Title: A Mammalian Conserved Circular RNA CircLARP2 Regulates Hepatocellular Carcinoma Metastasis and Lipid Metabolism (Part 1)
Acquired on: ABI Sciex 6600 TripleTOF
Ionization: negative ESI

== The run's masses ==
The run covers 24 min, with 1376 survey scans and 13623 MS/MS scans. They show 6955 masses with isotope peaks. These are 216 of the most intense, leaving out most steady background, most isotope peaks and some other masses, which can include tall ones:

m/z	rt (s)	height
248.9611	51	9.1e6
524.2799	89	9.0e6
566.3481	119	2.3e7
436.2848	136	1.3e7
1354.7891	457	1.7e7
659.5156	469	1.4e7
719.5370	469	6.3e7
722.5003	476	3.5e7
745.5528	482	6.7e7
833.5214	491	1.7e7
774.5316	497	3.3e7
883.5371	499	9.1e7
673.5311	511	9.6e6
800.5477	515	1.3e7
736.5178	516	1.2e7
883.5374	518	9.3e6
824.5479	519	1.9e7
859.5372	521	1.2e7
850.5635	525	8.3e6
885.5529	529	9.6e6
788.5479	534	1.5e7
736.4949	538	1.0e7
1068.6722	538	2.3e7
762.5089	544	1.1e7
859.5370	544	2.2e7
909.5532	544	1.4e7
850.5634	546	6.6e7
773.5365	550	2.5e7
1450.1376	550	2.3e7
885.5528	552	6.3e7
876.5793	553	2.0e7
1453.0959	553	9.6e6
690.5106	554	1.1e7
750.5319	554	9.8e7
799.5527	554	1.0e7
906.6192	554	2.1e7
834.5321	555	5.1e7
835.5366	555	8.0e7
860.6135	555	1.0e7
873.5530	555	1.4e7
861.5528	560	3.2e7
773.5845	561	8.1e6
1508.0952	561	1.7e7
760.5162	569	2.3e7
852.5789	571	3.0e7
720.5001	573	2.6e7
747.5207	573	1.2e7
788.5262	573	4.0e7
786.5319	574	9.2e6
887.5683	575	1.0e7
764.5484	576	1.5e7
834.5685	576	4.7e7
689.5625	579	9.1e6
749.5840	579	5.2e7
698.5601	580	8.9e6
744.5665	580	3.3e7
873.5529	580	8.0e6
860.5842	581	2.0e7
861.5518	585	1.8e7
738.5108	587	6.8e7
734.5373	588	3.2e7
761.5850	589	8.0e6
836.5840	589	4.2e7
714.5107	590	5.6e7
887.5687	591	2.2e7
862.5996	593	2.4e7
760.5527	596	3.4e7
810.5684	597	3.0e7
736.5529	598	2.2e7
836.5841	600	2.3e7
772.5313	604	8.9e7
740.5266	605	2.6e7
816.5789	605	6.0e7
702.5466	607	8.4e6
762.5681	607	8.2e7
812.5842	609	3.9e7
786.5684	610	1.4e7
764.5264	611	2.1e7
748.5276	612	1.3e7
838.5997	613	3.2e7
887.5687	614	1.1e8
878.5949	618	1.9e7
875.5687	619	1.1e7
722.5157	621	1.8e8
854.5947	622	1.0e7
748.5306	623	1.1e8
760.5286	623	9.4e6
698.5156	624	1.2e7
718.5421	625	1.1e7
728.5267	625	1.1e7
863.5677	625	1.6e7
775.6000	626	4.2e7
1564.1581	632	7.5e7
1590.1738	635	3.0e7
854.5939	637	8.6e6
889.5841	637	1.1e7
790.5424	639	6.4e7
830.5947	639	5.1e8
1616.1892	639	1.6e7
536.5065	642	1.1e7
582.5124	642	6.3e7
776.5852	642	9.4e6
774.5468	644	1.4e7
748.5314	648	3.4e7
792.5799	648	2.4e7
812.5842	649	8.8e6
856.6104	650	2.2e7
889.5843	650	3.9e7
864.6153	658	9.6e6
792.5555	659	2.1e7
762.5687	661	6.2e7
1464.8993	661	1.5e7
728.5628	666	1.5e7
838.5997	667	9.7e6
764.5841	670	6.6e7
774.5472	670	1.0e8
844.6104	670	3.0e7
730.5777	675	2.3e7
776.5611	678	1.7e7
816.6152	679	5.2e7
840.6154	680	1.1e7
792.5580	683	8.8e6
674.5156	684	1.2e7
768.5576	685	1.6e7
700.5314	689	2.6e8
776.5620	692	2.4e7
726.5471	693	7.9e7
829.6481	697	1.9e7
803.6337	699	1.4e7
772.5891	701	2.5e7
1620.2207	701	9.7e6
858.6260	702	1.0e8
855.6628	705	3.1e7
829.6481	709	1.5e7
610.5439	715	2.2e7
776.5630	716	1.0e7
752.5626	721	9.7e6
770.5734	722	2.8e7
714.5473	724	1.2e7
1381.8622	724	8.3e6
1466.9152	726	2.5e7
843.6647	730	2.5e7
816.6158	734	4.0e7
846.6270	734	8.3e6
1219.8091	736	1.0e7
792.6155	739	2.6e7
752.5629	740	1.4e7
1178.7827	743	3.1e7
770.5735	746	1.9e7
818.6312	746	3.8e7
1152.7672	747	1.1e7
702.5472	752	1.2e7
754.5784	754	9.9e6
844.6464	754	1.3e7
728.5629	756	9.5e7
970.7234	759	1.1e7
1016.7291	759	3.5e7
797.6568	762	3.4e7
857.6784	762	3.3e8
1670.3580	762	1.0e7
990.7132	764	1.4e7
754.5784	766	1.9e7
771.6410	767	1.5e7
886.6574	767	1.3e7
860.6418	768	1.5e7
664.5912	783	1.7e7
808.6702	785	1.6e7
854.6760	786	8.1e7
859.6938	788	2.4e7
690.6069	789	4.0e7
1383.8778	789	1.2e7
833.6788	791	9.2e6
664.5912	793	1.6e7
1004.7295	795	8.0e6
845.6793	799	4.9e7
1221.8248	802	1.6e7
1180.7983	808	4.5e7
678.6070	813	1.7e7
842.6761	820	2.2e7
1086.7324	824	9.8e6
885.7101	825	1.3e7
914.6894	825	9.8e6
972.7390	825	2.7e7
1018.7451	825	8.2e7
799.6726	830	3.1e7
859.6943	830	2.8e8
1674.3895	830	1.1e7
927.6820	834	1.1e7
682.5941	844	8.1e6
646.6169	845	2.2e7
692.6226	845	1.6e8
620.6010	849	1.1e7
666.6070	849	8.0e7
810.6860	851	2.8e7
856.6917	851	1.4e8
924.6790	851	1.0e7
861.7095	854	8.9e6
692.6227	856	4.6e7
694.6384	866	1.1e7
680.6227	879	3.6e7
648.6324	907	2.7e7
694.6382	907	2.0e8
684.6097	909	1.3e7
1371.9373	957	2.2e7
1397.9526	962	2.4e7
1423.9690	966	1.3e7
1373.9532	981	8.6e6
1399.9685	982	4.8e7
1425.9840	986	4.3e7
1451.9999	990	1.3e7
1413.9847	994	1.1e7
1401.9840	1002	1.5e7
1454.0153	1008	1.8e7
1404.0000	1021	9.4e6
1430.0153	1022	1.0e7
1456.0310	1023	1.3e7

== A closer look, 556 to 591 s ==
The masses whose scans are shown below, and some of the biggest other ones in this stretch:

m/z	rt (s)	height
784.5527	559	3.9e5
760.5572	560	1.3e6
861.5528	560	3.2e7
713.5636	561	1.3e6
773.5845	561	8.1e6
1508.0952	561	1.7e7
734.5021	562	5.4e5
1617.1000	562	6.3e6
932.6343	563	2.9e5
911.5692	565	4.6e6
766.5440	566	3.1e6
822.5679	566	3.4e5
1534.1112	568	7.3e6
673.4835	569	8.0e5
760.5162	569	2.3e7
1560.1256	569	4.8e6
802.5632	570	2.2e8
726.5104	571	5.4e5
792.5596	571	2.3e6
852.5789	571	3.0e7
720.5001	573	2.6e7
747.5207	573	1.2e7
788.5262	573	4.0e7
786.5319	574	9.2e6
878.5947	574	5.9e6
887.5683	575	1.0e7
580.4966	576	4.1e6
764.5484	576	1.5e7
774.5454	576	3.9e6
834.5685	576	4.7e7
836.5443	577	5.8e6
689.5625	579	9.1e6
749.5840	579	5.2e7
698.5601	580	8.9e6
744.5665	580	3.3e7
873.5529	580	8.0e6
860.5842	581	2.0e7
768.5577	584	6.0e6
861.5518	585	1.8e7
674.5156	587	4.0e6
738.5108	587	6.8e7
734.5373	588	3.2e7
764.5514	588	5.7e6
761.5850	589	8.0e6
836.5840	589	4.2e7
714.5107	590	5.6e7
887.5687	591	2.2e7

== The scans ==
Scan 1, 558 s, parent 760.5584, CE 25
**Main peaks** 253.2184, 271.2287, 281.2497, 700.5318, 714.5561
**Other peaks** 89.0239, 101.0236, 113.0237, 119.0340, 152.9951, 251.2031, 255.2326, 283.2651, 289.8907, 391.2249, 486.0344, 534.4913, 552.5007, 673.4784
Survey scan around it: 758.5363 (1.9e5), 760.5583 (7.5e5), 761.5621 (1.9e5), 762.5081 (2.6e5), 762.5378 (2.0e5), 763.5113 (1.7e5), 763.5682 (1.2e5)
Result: Ion formula probably C41H78NO11-. This ion alone may not settle the call. Confidence 0.62.
Annotated peaks:
  714.5561 = C40H76NO9- (loss of CH2O2)
  552.5007 = C34H66NO4-
  534.4913 = C34H64NO3-
  283.2651 = C18H35O2-
  281.2497 = C18H33O2-
  271.2287 = C16H31O3-
  253.2184 = C16H29O2-
  251.2031 = C16H27O2-
  89.0239 = C3H5O3-

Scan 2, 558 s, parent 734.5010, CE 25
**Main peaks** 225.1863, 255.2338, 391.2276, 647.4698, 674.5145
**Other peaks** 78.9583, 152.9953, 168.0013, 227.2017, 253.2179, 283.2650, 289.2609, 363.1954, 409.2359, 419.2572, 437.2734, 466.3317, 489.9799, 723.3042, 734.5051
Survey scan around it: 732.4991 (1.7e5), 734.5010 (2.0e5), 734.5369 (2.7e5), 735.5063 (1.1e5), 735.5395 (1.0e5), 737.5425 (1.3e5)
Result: Tentatively the lipid PS 32:0 (C38H74NO10P, [M-H]-). Confidence 0.69. The spectrum may be mixed.
Annotated peaks:
  734.5051 = C38H73NO10P- precursor
  466.3317 = C23H49NO6P-
  419.2572 = C21H40O6P-
  391.2276 = C19H36O6P-
  363.1954 = C17H32O6P-
  283.2650 = C18H35O2-
  255.2338 = C16H31O2-
  253.2179 = C16H29O2-
  227.2017 = C14H27O2-
  225.1863 = C14H25O2-

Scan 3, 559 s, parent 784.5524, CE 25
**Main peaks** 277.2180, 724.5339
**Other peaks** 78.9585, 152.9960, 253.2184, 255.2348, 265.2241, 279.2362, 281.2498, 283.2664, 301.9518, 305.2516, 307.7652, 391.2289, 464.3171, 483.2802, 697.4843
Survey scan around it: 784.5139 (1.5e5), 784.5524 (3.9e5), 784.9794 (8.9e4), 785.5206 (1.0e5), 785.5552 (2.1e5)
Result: Tentatively the lipid PC O-34:4 (C42H78NO7P, [M+HCOO]-). Confidence 0.50.
Annotated peaks:
  697.4843 = C39H70O8P- (loss of C4H9NO)
  464.3171 = C23H47NO6P-
  391.2289 = C26H31O3-
  281.2498 = C18H33O2-
  277.2180 = C18H29O2-
  253.2184 = C16H29O2-
  152.9960 = C3H6O5P-
  78.9585 = O3P-

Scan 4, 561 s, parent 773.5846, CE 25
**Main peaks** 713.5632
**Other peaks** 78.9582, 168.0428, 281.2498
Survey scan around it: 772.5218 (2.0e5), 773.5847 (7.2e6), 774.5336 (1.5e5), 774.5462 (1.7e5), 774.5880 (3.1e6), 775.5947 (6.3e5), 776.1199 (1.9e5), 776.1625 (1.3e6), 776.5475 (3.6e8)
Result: Ion C42H82N2O8P-, likely [M+HCOO]- of C41H81N2O6P; structure open. Confidence 0.95.
Annotated peaks:
  713.5632 = C40H78N2O6P- (loss of C2H4O2)
  281.2498 = C18H33O2-
  168.0428 = C4H11NO4P-

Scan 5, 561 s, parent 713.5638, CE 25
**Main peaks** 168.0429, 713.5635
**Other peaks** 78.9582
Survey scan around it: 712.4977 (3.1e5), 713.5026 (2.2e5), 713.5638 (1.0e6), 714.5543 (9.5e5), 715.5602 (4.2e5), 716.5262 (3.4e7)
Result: Comes out with scan 4, whose fragments include this mass, so it may be a piece broken off in the ion source. From this scan alone: Ion formula probably C40H78N2O6P-. This ion alone may not settle the call. Confidence 0.69.
Annotated peaks:
  713.5635 = C40H78N2O6P- precursor
  168.0429 = C4H11NO4P-

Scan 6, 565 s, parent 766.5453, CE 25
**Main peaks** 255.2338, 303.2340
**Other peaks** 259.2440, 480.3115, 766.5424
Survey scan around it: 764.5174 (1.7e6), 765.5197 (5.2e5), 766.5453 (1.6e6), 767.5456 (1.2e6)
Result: Ion C43H77NO8P-, likely [M-H]- of C43H78NO8P; structure open. Confidence 1.00.
Annotated peaks:
  766.5424 = C43H77NO8P- precursor
  480.3115 = C23H47NO7P-
  303.2340 = C20H31O2-
  259.2440 = C19H31-
  255.2338 = C16H31O2-
Ranked candidates for C43H78NO8P [M-H]-:
  17% CCCCCC=CCC=CCC=CCC=CCCCC(=O)OC(COC(=O)CCCCCCCCCCCCCCC)COP(=O)(O)OCCN(C)C
  6% CCC=CCC=CCC=CCC=CCCCCCCC(=O)OCC(COP(=O)(O)OCCN(C)C)OC(=O)CCCCCCCCCCCCCCC
  77% other

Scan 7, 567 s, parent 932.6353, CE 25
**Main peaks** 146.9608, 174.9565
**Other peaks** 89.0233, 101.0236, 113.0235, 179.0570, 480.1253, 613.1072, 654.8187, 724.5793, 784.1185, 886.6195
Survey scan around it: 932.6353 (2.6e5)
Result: Ion formula probably C49H90NO15-. Much of the strong signal is not assigned to this ion.

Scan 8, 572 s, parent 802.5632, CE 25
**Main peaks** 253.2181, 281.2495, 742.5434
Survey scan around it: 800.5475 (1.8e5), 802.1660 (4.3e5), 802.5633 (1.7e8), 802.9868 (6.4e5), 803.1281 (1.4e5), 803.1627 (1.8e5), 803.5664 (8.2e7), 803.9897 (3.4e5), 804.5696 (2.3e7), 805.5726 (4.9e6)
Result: Level 3: PC 16:1_18:1 | C42H80NO8P | [M+HCOO]-.
Annotated peaks:
  742.5434 = C41H77NO8P- (loss of C2H4O2)
  281.2495 = C18H33O2-
  253.2181 = C16H29O2-

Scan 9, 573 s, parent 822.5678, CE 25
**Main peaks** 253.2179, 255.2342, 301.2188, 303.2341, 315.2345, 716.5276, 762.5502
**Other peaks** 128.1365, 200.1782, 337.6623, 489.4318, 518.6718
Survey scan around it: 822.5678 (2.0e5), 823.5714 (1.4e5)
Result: Ion formula probably C46H81NO9P-.
Annotated peaks:
  489.4318 = C32H57O3-
  315.2345 = C21H31O2-
  303.2341 = C20H31O2-
  301.2188 = C20H29O2-
  255.2342 = C16H31O2-
  253.2179 = C16H29O2-

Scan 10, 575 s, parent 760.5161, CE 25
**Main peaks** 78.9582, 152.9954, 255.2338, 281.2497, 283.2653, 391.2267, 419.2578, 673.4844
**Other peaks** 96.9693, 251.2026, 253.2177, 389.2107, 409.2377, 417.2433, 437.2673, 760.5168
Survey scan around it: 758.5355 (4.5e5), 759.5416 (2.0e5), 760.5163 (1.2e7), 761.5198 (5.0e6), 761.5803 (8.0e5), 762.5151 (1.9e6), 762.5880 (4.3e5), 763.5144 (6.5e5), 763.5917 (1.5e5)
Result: phosphatidylserine; PS 34:1; C40H76NO10P; [M-H]-. Only the total of carbons and double bonds is known.
Annotated peaks:
  760.5168 = C40H75NO10P- precursor
  673.4844 = C37H70O8P- (loss of C3H5NO2)
  419.2578 = C21H40O6P-
  417.2433 = C21H38O6P-
  409.2377 = C19H38O7P-
  391.2267 = C19H36O6P-
  389.2107 = C19H34O6P-
  283.2653 = C18H35O2-
  281.2497 = C18H33O2-
  255.2338 = C16H31O2-
  253.2177 = C16H29O2-
  251.2026 = C16H27O2-
  152.9954 = C3H6O5P-
  96.9693 = H2O4P-

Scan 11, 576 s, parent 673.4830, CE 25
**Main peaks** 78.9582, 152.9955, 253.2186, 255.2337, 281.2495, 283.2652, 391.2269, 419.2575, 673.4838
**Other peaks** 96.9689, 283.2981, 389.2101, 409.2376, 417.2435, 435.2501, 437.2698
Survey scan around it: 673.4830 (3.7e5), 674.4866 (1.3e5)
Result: Appears at about the same time as scan 10, which has this ion among its fragments, so it may be a piece broken off in the ion source. Without that clue: Lipid: PA 34:1 (C37H71O8P, [M-H]-).
Annotated peaks:
  673.4838 = C37H70O8P- precursor
  437.2698 = C21H42O7P-
  419.2575 = C21H40O6P-
  417.2435 = C21H38O6P-
  409.2376 = C19H38O7P-
  391.2269 = C19H36O6P-
  389.2101 = C19H34O6P-
  283.2652 = C18H35O2-
  281.2495 = C18H33O2-
  255.2337 = C16H31O2-
  253.2186 = C16H29O2-
  152.9955 = C3H6O5P-

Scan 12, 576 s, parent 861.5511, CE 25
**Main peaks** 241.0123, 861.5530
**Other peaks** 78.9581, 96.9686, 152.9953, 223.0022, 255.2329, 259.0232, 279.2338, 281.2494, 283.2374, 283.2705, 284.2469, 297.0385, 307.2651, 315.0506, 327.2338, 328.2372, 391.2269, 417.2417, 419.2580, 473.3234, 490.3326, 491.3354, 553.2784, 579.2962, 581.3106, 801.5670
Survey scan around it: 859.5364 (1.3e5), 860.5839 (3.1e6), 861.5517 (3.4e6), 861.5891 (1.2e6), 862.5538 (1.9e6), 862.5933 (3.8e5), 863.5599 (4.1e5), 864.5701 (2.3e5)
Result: Fragments are those of a phosphatidylinositol. Mass fits PI 18:1_18:1, C45H83O13P, as [M-H]-. Chain lengths come from the fragments; sn-positions and double-bond positions are open.
Annotated peaks:
  861.5530 = C45H82O13P- precursor
  581.3106 = C27H50O11P-
  579.2962 = C27H48O11P-
  553.2784 = C25H46O11P-
  490.3326 = C29H46O6-•
  473.3234 = C36H41-
  419.2580 = C21H40O6P-
  417.2417 = C21H38O6P-
  391.2269 = C19H36O6P-
  327.2338 = C22H31O2-
  315.0506 = C9H16O10P-
  307.2651 = C20H35O2-
  297.0385 = C9H14O9P-
  281.2494 = C18H33O2-
  279.2338 = C18H31O2-
  259.0232 = C6H12O9P-
  255.2329 = C16H31O2-
  241.0123 = C6H10O8P-
  223.0022 = C6H8O7P-

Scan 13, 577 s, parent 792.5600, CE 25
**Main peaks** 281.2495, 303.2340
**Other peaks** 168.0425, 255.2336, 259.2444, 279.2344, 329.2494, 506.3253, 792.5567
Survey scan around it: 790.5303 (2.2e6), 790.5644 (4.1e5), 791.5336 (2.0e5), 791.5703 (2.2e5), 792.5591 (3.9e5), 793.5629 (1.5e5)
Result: Ion formula C45H79NO8P-; adduct and structure open. Confidence 1.00.
Annotated peaks:
  792.5567 = C45H79NO8P- precursor
  506.3253 = C25H49NO7P-
  329.2494 = C22H33O2-
  303.2340 = C20H31O2-
  281.2495 = C18H33O2-
  279.2344 = C18H31O2-
  259.2444 = C19H31-
  255.2336 = C16H31O2-

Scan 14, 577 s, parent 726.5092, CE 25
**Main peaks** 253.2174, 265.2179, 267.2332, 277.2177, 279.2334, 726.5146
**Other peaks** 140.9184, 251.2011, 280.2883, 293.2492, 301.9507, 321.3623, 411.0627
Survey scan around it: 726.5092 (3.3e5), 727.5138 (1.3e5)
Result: Ion C40H73NO8P-, likely [M-H]- of C40H74NO8P; structure open. Confidence 0.98.
Annotated peaks:
  726.5146 = C40H73NO8P- precursor
  293.2492 = C19H33O2-
  279.2334 = C18H31O2-
  277.2177 = C18H29O2-
  267.2332 = C17H31O2-
  265.2179 = C17H29O2-
  253.2174 = C16H29O2-

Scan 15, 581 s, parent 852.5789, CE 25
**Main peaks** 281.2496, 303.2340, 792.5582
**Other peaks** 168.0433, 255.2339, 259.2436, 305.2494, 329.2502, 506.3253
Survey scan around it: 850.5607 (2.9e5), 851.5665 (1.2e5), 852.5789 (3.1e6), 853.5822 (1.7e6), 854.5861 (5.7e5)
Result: Level 3: PC 18:1_20:4 | C46H82NO8P | [M+HCOO]-. Double-bond positions are not determined.
Annotated peaks:
  792.5582 = C45H79NO8P- (loss of C2H4O2)
  506.3253 = C25H49NO7P-
  329.2502 = C22H33O2-
  305.2494 = C20H33O2-
  303.2340 = C20H31O2-
  281.2496 = C18H33O2-
  259.2436 = C19H31-
  255.2339 = C16H31O2-
  168.0433 = C4H11NO4P-

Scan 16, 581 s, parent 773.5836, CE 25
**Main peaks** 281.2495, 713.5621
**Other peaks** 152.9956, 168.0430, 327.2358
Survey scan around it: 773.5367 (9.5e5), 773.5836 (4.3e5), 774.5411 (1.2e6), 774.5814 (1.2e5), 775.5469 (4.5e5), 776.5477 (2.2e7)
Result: Ion C42H82N2O8P-, likely [M+HCOO]- of C41H81N2O6P; structure open. Confidence 0.95.
Annotated peaks:
  713.5621 = C40H78N2O6P- (loss of C2H4O2)
  281.2495 = C18H33O2-
  168.0430 = C4H11NO4P-

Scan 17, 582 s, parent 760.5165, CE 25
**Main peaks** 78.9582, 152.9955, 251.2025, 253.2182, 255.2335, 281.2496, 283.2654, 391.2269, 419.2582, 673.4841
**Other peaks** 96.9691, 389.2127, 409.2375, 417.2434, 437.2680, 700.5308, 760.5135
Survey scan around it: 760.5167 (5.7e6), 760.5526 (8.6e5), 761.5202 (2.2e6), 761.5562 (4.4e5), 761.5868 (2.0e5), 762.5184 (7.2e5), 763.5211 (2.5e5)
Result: Lipid: PS 34:1 (C40H76NO10P, [M-H]-).
Annotated peaks:
  760.5135 = C40H75NO10P- precursor
  673.4841 = C37H70O8P- (loss of C3H5NO2)
  437.2680 = C21H42O7P-
  419.2582 = C21H40O6P-
  417.2434 = C21H38O6P-
  409.2375 = C19H38O7P-
  391.2269 = C19H36O6P-
  389.2127 = C26H29O3-
  283.2654 = C18H35O2-
  281.2496 = C18H33O2-
  255.2335 = C16H31O2-
  253.2182 = C16H29O2-
  251.2025 = C16H27O2-
  152.9955 = C3H6O5P-
  96.9691 = H2O4P-

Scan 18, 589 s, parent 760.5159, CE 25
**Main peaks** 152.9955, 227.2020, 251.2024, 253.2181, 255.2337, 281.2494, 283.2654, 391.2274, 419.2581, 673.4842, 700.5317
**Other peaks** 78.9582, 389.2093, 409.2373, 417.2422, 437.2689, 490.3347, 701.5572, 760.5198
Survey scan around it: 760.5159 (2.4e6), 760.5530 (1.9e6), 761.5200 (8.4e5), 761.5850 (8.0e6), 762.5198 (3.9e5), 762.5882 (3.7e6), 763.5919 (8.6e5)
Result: Lipid: PS 34:1 (C40H76NO10P, [M-H]-).
Annotated peaks:
  760.5198 = C40H75NO10P- precursor
  673.4842 = C37H70O8P- (loss of C3H5NO2)
  437.2689 = C21H42O7P-
  419.2581 = C21H40O6P-
  417.2422 = C21H38O6P-
  409.2373 = C19H38O7P-
  391.2274 = C19H36O6P-
  283.2654 = C18H35O2-
  281.2494 = C18H33O2-
  255.2337 = C16H31O2-
  253.2181 = C16H29O2-
  251.2024 = C16H27O2-
  227.2020 = C14H27O2-
  152.9955 = C3H6O5P-

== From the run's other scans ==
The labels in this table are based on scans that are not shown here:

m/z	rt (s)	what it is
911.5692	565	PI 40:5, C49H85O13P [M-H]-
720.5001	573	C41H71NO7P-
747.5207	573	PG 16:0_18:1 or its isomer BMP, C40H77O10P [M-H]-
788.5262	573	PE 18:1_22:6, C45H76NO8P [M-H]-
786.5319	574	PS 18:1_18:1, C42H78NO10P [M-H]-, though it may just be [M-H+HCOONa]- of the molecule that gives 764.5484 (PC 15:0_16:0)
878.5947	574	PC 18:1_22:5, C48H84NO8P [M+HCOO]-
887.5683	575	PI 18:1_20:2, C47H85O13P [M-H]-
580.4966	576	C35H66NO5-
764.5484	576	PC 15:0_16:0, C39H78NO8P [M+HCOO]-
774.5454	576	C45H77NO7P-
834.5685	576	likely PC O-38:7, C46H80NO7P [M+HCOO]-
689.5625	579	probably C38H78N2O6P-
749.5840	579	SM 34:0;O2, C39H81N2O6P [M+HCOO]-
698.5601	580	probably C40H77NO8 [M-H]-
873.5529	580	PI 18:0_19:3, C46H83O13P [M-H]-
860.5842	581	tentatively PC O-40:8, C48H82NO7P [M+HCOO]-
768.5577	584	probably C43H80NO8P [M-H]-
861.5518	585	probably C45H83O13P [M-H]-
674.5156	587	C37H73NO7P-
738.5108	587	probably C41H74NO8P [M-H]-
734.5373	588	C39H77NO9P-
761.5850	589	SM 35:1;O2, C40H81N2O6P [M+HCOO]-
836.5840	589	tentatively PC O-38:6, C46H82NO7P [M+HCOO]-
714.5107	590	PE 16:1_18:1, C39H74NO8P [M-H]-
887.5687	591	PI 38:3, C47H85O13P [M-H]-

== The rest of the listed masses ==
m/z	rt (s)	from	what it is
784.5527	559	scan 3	tentatively PC O-34:4, C42H78NO7P [M+HCOO]-
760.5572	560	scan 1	tentatively C41H78NO11-
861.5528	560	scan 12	PI 18:1_18:1, C45H83O13P [M-H]-
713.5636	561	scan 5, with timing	C40H78N2O6P-, probably an in-source fragment of the molecule that gives 773.5845 (C41H81N2O6P)
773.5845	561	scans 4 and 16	probably C41H81N2O6P [M+HCOO]-
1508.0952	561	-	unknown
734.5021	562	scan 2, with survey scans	probably an isotope peak of 732.4993, and not the ion that its scan alone suggests
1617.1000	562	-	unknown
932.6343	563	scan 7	tentatively C49H90NO15- (the spectrum may be mixed)
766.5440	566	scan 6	probably C43H78NO8P [M-H]-
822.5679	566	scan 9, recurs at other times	tentatively C46H81NO9P- (perhaps background, or a peak's tail)
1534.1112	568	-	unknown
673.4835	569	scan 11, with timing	PA 34:1, C37H71O8P [M-H]-, though it may just be an in-source fragment of the molecule that gives 760.5162 (PS 34:1)
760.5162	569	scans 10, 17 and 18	PS 34:1, C40H76NO10P [M-H]-
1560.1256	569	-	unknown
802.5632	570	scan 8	PC 16:1_18:1, C42H80NO8P [M+HCOO]-
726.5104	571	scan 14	probably C40H74NO8P [M-H]-
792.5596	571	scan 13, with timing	C45H79NO8P-, probably an in-source fragment of the molecule that gives 852.5789 (PC 18:1_20:4)
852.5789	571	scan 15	PC 18:1_20:4, C46H82NO8P [M+HCOO]-
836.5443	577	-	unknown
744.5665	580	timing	probably [M+HCOO]- of the molecule that gives 698.5601 (C40H77NO8)
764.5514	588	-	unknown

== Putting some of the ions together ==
- At 561 s, 2 masses probably come from one molecule, C41H81N2O6P: 773.5845 [M+HCOO]- and 713.5636 fragment.
- At 571 s, 2 masses probably come from one molecule, PC 18:1_20:4 (C46H82NO8P): 852.5789 [M+HCOO]- and 792.5596 fragment.
- At 580 s, 2 masses probably come from one molecule, C40H77NO8: 698.5601 [M-H]- and 744.5665 [M+HCOO]-.